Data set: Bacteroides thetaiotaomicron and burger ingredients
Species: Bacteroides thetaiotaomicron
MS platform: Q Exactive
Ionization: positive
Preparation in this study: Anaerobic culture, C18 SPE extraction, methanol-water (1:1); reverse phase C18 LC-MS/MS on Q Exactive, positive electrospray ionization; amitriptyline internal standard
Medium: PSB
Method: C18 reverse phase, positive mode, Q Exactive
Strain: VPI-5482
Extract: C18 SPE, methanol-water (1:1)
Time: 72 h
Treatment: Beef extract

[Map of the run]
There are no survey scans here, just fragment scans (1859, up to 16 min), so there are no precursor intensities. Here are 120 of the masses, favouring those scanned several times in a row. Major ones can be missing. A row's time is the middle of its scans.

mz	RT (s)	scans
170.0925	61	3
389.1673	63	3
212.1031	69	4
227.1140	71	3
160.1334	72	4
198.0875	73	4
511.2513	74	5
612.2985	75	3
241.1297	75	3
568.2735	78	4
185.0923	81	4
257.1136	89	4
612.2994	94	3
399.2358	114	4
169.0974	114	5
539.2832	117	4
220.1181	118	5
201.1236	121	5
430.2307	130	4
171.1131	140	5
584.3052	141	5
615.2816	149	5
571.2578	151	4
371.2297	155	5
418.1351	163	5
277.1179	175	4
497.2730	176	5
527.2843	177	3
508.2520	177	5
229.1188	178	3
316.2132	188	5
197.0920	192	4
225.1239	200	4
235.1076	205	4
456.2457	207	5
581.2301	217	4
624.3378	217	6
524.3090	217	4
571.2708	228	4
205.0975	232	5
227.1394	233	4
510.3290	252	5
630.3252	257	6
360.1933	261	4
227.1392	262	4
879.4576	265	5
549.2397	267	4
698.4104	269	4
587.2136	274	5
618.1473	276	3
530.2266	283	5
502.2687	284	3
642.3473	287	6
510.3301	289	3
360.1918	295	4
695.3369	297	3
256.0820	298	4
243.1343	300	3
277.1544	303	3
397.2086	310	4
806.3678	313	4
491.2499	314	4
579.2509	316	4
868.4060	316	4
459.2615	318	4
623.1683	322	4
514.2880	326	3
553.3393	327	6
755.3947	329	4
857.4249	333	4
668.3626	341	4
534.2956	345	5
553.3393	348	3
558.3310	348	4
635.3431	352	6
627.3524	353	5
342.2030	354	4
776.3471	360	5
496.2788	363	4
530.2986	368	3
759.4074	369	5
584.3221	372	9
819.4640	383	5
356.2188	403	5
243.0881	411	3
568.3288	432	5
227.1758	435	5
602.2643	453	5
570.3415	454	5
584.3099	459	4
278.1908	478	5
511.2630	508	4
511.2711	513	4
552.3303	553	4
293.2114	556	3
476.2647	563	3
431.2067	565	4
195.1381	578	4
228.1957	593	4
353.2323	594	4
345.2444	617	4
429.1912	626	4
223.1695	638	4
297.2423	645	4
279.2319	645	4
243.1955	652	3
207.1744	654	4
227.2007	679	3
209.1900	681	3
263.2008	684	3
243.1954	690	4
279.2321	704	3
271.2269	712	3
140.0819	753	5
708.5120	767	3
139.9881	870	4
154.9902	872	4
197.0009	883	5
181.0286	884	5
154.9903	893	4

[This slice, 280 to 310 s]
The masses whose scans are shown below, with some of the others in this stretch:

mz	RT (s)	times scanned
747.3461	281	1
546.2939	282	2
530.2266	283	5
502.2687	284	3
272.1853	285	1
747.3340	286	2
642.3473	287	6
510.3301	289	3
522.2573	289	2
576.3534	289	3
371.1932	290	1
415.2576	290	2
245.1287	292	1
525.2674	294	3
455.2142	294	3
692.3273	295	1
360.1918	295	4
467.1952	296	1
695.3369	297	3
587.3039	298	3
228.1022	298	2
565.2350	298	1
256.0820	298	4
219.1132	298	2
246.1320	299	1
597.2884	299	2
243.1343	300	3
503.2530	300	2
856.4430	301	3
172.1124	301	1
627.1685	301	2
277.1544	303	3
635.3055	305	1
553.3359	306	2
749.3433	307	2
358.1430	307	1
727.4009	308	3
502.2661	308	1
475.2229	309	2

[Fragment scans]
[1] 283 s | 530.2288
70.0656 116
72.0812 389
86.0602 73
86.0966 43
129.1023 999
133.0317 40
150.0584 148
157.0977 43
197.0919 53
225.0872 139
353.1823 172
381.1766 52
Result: By mass alone: 129.1023 C6H13N2O+, 86.0602 C4H8NO+, 72.0812 C4H10N+, 70.0656 C4H8N+. Ranked ion formulas (unconfirmed): C22H36N5O8S+, score 0.09.

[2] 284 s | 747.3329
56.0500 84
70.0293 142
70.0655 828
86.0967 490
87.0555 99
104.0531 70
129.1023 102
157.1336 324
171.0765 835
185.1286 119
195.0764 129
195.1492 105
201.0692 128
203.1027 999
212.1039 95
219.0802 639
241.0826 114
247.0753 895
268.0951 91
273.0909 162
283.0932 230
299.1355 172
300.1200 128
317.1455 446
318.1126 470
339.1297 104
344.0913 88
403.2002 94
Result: By mass alone: 171.0765 C7H11N2O3+, 87.0555 C3H7N2O+, 86.0967 C5H12N+, 70.0655 C4H8N+, 70.0293 C3H4NO+, 56.0500 C3H6N+. Possible markers: 86.0967 (leucine or isoleucine immonium), 70.0655 (proline immonium).

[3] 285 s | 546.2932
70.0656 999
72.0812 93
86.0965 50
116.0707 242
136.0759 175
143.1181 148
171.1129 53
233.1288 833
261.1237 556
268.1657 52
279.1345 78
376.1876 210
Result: [M+H]+ of C27H39N5O7; a weak lead is CC(N)C(=O)NC(C(=O)N1CCCC1C(=O)NC(Cc1ccc(O)cc1)C(=O)N1CCCC1C(=O)O)C(C)C or something close to it.
Peaks: m/z 70.0656 C4H8N+; m/z 72.0812 C4H10N+; m/z 86.0965 C5H12N+; m/z 116.0707 C5H10NO2+; m/z 136.0759 C8H10NO+; m/z 143.1181 C7H15N2O+; m/z 171.1129 C8H15N2O2+; m/z 233.1288 C13H17N2O2+; m/z 261.1237 C14H17N2O3+; m/z 268.1657 C13H22N3O3+; m/z 279.1345 C14H19N2O4+; m/z 376.1876 C19H26N3O5+ (C8H14N2O2 lost)

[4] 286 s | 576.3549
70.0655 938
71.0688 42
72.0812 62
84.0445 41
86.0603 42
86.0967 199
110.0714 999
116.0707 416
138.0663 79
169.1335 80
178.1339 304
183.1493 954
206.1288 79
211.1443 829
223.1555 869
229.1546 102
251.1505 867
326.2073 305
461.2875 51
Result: By mass alone: 138.0663 C6H8N3O+, 116.0707 C5H10NO2+, 110.0714 C5H8N3+, 86.0967 C5H12N+, 72.0812 C4H10N+, 70.0655 C4H8N+. Possible markers: 110.0714 (histidine immonium), 86.0967 (leucine or isoleucine immonium), 70.0655 (proline immonium).

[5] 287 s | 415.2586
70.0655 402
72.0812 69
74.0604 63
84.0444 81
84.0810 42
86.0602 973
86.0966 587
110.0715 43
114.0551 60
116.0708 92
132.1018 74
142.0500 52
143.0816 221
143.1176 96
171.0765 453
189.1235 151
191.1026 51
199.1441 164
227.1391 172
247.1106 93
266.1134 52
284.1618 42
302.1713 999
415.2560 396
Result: By mass alone: 171.0765 C7H11N2O3+, 143.0816 C6H11N2O2+, 142.0500 C6H8NO3+, 116.0708 C5H10NO2+, 114.0551 C5H8NO2+, 86.0966 C5H12N+, 86.0602 C4H8NO+, 84.0444 C4H6NO+, 74.0604 C3H8NO+, 72.0812 C4H10N+, 70.0655 C4H8N+. Possible markers: 86.0966 (leucine or isoleucine immonium), 70.0655 (proline immonium).

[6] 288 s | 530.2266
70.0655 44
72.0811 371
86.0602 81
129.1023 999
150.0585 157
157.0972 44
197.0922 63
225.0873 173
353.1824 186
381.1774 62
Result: By mass alone: 129.1023 C6H13N2O+, 86.0602 C4H8NO+, 72.0811 C4H10N+.

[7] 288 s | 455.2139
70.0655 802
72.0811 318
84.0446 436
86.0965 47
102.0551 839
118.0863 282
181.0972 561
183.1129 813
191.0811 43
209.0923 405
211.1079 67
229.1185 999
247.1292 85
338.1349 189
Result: Likely formula C20H30N4O8 ([M+H]+, ion C20H31N4O8+).
Peaks: m/z 70.0655 C4H8N+; m/z 72.0811 C4H10N+; m/z 84.0446 C4H6NO+; m/z 86.0965 C5H12N+; m/z 102.0551 C4H8NO2+; m/z 118.0863 C5H12NO2+; m/z 181.0972 C9H13N2O2+; m/z 183.1129 C9H15N2O2+; m/z 191.0811 C10H11N2O2+; m/z 209.0923 C10H13N2O3+; m/z 211.1079 C10H15N2O3+; m/z 229.1185 C10H17N2O4+; m/z 247.1292 C10H19N2O5+; m/z 338.1349 C15H20N3O6+ (C5H11NO2 lost)
Structure candidates for C20H32N4O9 [M+H-H2O]+, most likely first: CC(C)C(NC(=O)C(CCC(=O)O)NC(=O)C1CCCN1C(=O)C(N)CCC(=O)O)C(=O)O (in silico): 0.10; not listed: 0.90

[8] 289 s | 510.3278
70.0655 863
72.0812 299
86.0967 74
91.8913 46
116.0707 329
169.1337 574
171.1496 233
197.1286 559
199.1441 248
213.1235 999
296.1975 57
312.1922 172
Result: [M+H]+ of C25H43N5O6; probably CC(C)C(N)C(=O)NC(C(=O)N1CCCC1C(=O)NC(C(=O)N1CCCC1C(=O)O)C(C)C)C(C)C or a near isomer. Likely class: Polypeptides.
Peaks: m/z 70.0655 C4H8N+; m/z 72.0812 C4H10N+; m/z 86.0967 C5H12N+; m/z 116.0707 C5H10NO2+; m/z 169.1337 C9H17N2O+; m/z 171.1496 C9H19N2O+; m/z 197.1286 C10H17N2O2+; m/z 199.1441 C10H19N2O2+; m/z 213.1235 C10H17N2O3+; m/z 296.1975 C15H26N3O3+; m/z 312.1922 C15H26N3O4+ (C10H18N2O2 lost)

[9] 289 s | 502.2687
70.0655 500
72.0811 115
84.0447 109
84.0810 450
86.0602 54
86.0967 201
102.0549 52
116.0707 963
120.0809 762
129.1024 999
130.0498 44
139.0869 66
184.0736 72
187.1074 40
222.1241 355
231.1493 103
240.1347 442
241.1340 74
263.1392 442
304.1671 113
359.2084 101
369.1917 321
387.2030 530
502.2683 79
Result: Likely formula C25H35N5O6 ([M+H]+, ion C25H36N5O6+).
Peaks: m/z 70.0655 C4H8N+; m/z 72.0811 C4H10N+; m/z 84.0447 C4H6NO+; m/z 84.0810 C5H10N+; m/z 86.0602 C4H8NO+; m/z 86.0967 C5H12N+; m/z 102.0549 C4H8NO2+; m/z 116.0707 C5H10NO2+; m/z 120.0809 C8H10N+; m/z 129.1024 C6H13N2O+; m/z 130.0498 C5H8NO3+; m/z 139.0869 C7H11N2O+; m/z 187.1074 C8H15N2O3+; m/z 222.1241 C11H16N3O2+; m/z 231.1493 C14H19N2O+; m/z 240.1347 C11H18N3O3+; m/z 241.1340 C15H17N2O+; m/z 263.1392 C14H19N2O3+; m/z 359.2084 C19H27N4O3+ (C6H9NO3 lost); m/z 369.1917 C20H25N4O3+ (C5H11NO3 lost); m/z 387.2030 C20H27N4O4+ (C5H9NO2 lost); m/z 502.2683 C25H36N5O6+ (precursor)
Structure candidates for C25H35N5O6 [M+H]+, most likely first: NCCCCC(NC(=O)C1CCC(=O)N1)C(=O)NC(Cc1ccccc1)C(=O)N1CCCC1C(=O)O (in silico): 0.20; not listed: 0.80

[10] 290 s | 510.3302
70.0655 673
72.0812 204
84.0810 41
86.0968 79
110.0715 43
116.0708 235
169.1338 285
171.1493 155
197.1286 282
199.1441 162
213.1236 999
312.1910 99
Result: [M+H]+ of C25H43N5O6; probably CC(C)C(N)C(=O)NC(C(=O)NC(C(=O)N1CCCC1C(=O)N1CCCC1C(=O)O)C(C)C)C(C)C or a near isomer.
Peaks: m/z 70.0655 C4H8N+; m/z 72.0812 C4H10N+; m/z 84.0810 C5H10N+; m/z 86.0968 C5H12N+; m/z 110.0715 C5H8N3+; m/z 116.0708 C5H10NO2+; m/z 169.1338 C9H17N2O+; m/z 171.1493 C9H19N2O+; m/z 197.1286 C10H17N2O2+; m/z 199.1441 C10H19N2O2+; m/z 213.1236 C10H17N2O3+; m/z 312.1910 C15H26N3O4+ (C10H18N2O2 lost)

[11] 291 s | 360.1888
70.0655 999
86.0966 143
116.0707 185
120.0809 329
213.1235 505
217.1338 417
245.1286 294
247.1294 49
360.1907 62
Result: By mass alone: 120.0809 C8H10N+, 116.0707 C5H10NO2+, 86.0966 C5H12N+, 70.0655 C4H8N+. Possible markers: 120.0809 (phenylalanine immonium), 70.0655 (proline immonium).

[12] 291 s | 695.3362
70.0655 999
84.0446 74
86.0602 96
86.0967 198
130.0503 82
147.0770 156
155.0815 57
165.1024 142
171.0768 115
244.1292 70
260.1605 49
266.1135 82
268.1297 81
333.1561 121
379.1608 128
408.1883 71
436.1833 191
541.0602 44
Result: Tentative composition C30H47N8O11+.
Peaks: m/z 70.0655 C4H8N+; m/z 84.0446 C4H6NO+; m/z 86.0602 C4H8NO+; m/z 86.0967 C5H12N+; m/z 130.0503 C5H8NO3+; m/z 147.0770 C5H11N2O3+; m/z 155.0815 C7H11N2O2+; m/z 165.1024 C9H13N2O+; m/z 171.0768 C7H11N2O3+; m/z 244.1292 C10H18N3O4+; m/z 260.1605 C11H22N3O4+; m/z 266.1135 C12H16N3O4+

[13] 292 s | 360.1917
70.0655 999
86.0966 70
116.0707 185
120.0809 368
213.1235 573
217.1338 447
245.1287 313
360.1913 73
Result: [M+H]+ of C19H25N3O4; probably Phe-Pro-Pro, NC(Cc1ccccc1)C(=O)N1CCCC1C(=O)N1CCCC1C(=O)O or a near isomer.
Peaks: m/z 70.0655 C4H8N+; m/z 86.0966 C5H12N+; m/z 116.0707 C5H10NO2+; m/z 120.0809 C8H10N+; m/z 213.1235 C10H17N2O3+ (C9H9NO lost); m/z 217.1338 C13H17N2O+ (C6H9NO3 lost); m/z 245.1287 C14H17N2O2+ (C5H9NO2 lost); m/z 360.1913 C19H26N3O4+ (precursor)

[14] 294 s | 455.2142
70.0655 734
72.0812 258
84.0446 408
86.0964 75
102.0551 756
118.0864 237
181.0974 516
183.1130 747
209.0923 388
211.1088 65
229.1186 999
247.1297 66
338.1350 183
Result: Likely formula C20H30N4O8 ([M+H]+, ion C20H31N4O8+).
Peaks: m/z 70.0655 C4H8N+; m/z 72.0812 C4H10N+; m/z 84.0446 C4H6NO+; m/z 86.0964 C5H12N+; m/z 102.0551 C4H8NO2+; m/z 118.0864 C5H12NO2+; m/z 181.0974 C9H13N2O2+; m/z 183.1130 C9H15N2O2+; m/z 209.0923 C10H13N2O3+; m/z 211.1088 C10H15N2O3+; m/z 229.1186 C10H17N2O4+; m/z 247.1297 C10H19N2O5+; m/z 338.1350 C15H20N3O6+ (C5H11NO2 lost)
Structure candidates for C20H32N4O9 [M+H-H2O]+, most likely first: CC(C)C(NC(=O)C(CCC(=O)O)NC(=O)C1CCCN1C(=O)C(N)CCC(=O)O)C(=O)O (in silico): 0.10; not listed: 0.90

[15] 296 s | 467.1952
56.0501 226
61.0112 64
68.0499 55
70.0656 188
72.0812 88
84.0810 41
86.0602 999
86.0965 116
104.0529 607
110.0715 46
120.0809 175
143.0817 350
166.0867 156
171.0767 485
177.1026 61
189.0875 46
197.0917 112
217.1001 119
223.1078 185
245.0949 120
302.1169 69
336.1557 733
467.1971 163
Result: Likely formula C21H30N4O6S ([M+H]+, ion C21H31N4O6S+). Likely class: Carboxylic acids and derivatives.
Peaks: m/z 56.0501 C3H6N+; m/z 61.0112 C2H5S+; m/z 68.0499 C4H6N+; m/z 70.0656 C4H8N+; m/z 72.0812 C4H10N+; m/z 84.0810 C5H10N+; m/z 86.0602 C4H8NO+; m/z 86.0965 C5H12N+; m/z 104.0529 C4H10NS+; m/z 110.0715 C5H8N3+; m/z 120.0809 C8H10N+; m/z 143.0817 C6H11N2O2+; m/z 166.0867 C9H12NO2+; m/z 171.0767 C7H11N2O3+; m/z 177.1026 C10H13N2O+; m/z 189.0875 C7H13N2O4+; m/z 197.0917 C9H13N2O3+; m/z 217.1001 C9H17N2O2S+; m/z 223.1078 C11H15N2O3+; m/z 336.1557 C16H22N3O5+ (C5H9NOS lost); m/z 467.1971 C21H31N4O6S+ (precursor)
Structure candidates for C21H30N4O6S [M+H]+, most likely first: CSCCC(N)C(=O)N1CC(O)CC1C(=O)NCC(=O)NC(Cc1ccccc1)C(=O)O (in silico): 0.22; not listed: 0.78

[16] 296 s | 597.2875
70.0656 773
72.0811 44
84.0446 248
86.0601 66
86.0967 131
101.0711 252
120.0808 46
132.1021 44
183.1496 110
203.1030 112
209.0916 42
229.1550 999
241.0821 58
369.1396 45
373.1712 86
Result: Likely formula C26H40N6O10 ([M+H]+, ion C26H41N6O10+).
Peaks: m/z 70.0656 C4H8N+; m/z 72.0811 C4H10N+; m/z 84.0446 C4H6NO+; m/z 86.0601 C4H8NO+; m/z 86.0967 C5H12N+; m/z 101.0711 C4H9N2O+; m/z 120.0808 C8H10N+; m/z 132.1021 C6H14NO2+; m/z 183.1496 C10H19N2O+; m/z 203.1030 C8H15N2O4+; m/z 209.0916 C10H13N2O3+; m/z 229.1550 C11H21N2O3+; m/z 241.0821 C10H13N2O5+; m/z 369.1396 C15H21N4O7+; m/z 373.1712 C15H25N4O7+

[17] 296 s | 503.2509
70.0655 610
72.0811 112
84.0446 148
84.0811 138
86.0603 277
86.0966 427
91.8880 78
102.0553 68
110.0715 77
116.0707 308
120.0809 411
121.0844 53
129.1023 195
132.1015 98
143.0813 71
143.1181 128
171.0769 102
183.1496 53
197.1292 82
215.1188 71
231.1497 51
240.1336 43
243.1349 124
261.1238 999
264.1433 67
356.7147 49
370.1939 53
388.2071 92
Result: Tentative composition C25H35N4O7+. Another ion of the same compound would help confirm this.
Peaks: m/z 70.0655 C4H8N+; m/z 72.0811 C4H10N+; m/z 84.0446 C4H6NO+; m/z 84.0811 C5H10N+; m/z 86.0603 C4H8NO+; m/z 86.0966 C5H12N+; m/z 102.0553 C4H8NO2+; m/z 110.0715 C5H8N3+; m/z 116.0707 C5H10NO2+; m/z 120.0809 C8H10N+; m/z 129.1023 C6H13N2O+; m/z 132.1015 C6H14NO2+; m/z 143.0813 C6H11N2O2+; m/z 143.1181 C7H15N2O+; m/z 171.0769 C7H11N2O3+; m/z 183.1496 C10H19N2O+; m/z 197.1292 C10H17N2O2+; m/z 215.1188 C13H15N2O+; m/z 231.1497 C14H19N2O+; m/z 240.1336 C11H18N3O3+; m/z 243.1349 C11H19N2O4+; m/z 261.1238 C14H17N2O3+; m/z 388.2071 C17H30N3O7+ (C8H5N lost)

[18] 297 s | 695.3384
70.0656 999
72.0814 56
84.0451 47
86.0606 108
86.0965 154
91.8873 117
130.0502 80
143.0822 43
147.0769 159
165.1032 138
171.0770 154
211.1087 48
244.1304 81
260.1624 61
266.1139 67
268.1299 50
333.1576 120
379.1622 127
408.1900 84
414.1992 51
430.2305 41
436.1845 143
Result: Tentative composition C30H47N8O11+.
Peaks: m/z 70.0656 C4H8N+; m/z 72.0814 C4H10N+; m/z 84.0451 C4H6NO+; m/z 86.0606 C4H8NO+; m/z 86.0965 C5H12N+; m/z 130.0502 C5H8NO3+; m/z 143.0822 C6H11N2O2+; m/z 147.0769 C5H11N2O3+; m/z 165.1032 C9H13N2O+; m/z 171.0770 C7H11N2O3+; m/z 211.1087 C10H15N2O3+; m/z 260.1624 C12H18N7+

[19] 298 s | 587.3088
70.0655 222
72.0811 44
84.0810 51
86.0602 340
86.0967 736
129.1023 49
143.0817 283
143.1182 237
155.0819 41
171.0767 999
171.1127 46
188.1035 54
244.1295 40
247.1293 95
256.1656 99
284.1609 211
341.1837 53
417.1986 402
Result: By mass alone: 171.0767 C7H11N2O3+, 143.1182 C7H15N2O+, 143.0817 C6H11N2O2+, 86.0967 C5H12N+, 86.0602 C4H8NO+, 84.0810 C5H10N+, 70.0655 C4H8N+. Possible markers: 86.0967 (leucine or isoleucine immonium), 70.0655 (proline immonium).

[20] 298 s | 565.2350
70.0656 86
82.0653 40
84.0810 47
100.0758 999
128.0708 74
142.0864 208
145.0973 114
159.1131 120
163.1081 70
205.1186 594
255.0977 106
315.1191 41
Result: Level 2: Aerobactin | C22H36N4O13 | [M+H]+ | CC(=O)N(O)CCCCC(NC(=O)CC(O)(CC(=O)NC(CCCCN(O)C(C)=O)C(=O)O)C(=O)O)C(=O)O Isomers are not excluded. Class: Organic acids and derivatives / Carboxylic acids and derivatives.
Peaks: m/z 82.0653 C5H8N+; m/z 84.0810 C5H10N+; m/z 100.0758 C5H10NO+; m/z 128.0708 C6H10NO2+; m/z 142.0864 C7H12NO2+; m/z 145.0973 C6H13N2O2+; m/z 159.1131 C7H15N2O2+; m/z 163.1081 C6H15N2O3+; m/z 205.1186 C8H17N2O4+ (piece *NC(CCCCN(O)C(C)=O)C(=O)O); m/z 255.0977 C11H15N2O5+; m/z 315.1191 C13H19N2O7+

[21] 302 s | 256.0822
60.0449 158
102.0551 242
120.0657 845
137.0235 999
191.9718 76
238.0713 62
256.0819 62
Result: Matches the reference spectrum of methyl 2-[(2,3-dihydroxybenzoyl)amino]-3-hydroxypropanoate. Formula C11H13NO6, ion [M+H]+, structure COC(=O)C(CO)N=C(O)c1cccc(O)c1O.
Peaks: m/z 60.0449 C2H6NO+ (C9H8O5 lost); m/z 102.0551 C4H8NO2+ (C7H6O4 lost); m/z 120.0657 C4H10NO3+ (C7H4O3 lost); m/z 137.0235 C7H5O3+ (C4H9NO3 lost); m/z 238.0713 C11H12NO5+ (H2O lost); m/z 256.0819 C11H14NO6+ (precursor)

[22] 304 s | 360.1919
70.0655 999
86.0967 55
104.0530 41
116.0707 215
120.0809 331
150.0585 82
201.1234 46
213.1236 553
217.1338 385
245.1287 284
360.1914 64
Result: [M+H]+ of C19H25N3O4; probably Phe-Pro-Pro, NC(Cc1ccccc1)C(=O)N1CCCC1C(=O)N1CCCC1C(=O)O or a near isomer. Likely class: Polypeptides.
Peaks: m/z 70.0655 C4H8N+; m/z 86.0967 C5H12N+; m/z 116.0707 C5H10NO2+; m/z 120.0809 C8H10N+; m/z 201.1234 C9H17N2O3+ (C10H9NO lost); m/z 213.1236 C10H17N2O3+ (C9H9NO lost); m/z 217.1338 C13H17N2O+ (C6H9NO3 lost); m/z 245.1287 C14H17N2O2+ (C5H9NO2 lost); m/z 360.1914 C19H26N3O4+ (precursor)

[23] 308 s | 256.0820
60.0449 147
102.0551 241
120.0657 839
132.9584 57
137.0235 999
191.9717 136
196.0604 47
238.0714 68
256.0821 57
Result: Putatively methyl 2-[(2,3-dihydroxybenzoyl)amino]-3-hydroxypropanoate (C11H13NO6, [M+H]+): COC(=O)C(CO)N=C(O)c1cccc(O)c1O No standard was run, so an isomer is possible.
Peaks: m/z 60.0449 C2H6NO+ (C9H8O5 lost); m/z 102.0551 C4H8NO2+ (C7H6O4 lost); m/z 120.0657 C4H10NO3+ (C7H4O3 lost); m/z 137.0235 C7H5O3+ (C4H9NO3 lost); m/z 238.0714 C11H12NO5+ (H2O lost); m/z 256.0821 C11H14NO6+ (precursor)

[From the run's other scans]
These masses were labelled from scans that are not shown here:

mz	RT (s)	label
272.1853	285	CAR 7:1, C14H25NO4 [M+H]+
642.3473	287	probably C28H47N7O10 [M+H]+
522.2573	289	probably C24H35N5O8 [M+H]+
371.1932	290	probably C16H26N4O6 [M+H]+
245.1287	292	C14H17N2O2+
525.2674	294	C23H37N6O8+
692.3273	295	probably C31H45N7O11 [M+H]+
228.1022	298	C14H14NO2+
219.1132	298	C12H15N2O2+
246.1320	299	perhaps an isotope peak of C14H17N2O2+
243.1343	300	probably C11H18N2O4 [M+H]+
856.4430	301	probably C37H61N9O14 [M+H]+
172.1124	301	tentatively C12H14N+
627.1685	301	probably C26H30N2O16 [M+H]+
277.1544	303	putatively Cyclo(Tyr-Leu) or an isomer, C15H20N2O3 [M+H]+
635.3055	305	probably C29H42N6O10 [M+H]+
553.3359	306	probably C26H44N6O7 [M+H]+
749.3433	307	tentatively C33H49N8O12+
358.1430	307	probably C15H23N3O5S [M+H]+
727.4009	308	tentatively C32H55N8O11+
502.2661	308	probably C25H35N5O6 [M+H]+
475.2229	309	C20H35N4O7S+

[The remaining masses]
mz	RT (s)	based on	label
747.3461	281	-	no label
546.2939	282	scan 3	tentatively CC(N)C(=O)NC(C(=O)N1CCCC1C(=O)NC(Cc1ccc(O)cc1)C(=O)N1CCCC1C(=O)O)C(C)C or an isomer, C27H39N5O7 [M+H]+
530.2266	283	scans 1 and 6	no label
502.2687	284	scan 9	probably C25H35N5O6 [M+H]+
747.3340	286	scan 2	no label
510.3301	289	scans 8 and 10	likely CC(C)C(N)C(=O)NC(C(=O)N1CCCC1C(=O)NC(C(=O)N1CCCC1C(=O)O)C(C)C)C(C)C or an isomer, C25H43N5O6 [M+H]+
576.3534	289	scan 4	no label
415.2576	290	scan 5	no label
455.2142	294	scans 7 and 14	probably C20H30N4O8 [M+H]+
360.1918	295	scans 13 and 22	likely Phe-Pro-Pro or an isomer, C19H25N3O4 [M+H]+
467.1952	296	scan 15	probably C21H30N4O6S [M+H]+
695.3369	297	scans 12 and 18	tentatively C30H47N8O11+
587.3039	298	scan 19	no label
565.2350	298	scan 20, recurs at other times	putatively Aerobactin, C22H36N4O13 [M+H]+ (perhaps background, or a peak's tail)
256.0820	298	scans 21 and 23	putatively methyl 2-[(2,3-dihydroxybenzoyl)amino]-3-hydroxypropanoate, C11H13NO6 [M+H]+
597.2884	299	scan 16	probably C26H40N6O10 [M+H]+
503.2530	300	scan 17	tentatively C25H35N4O7+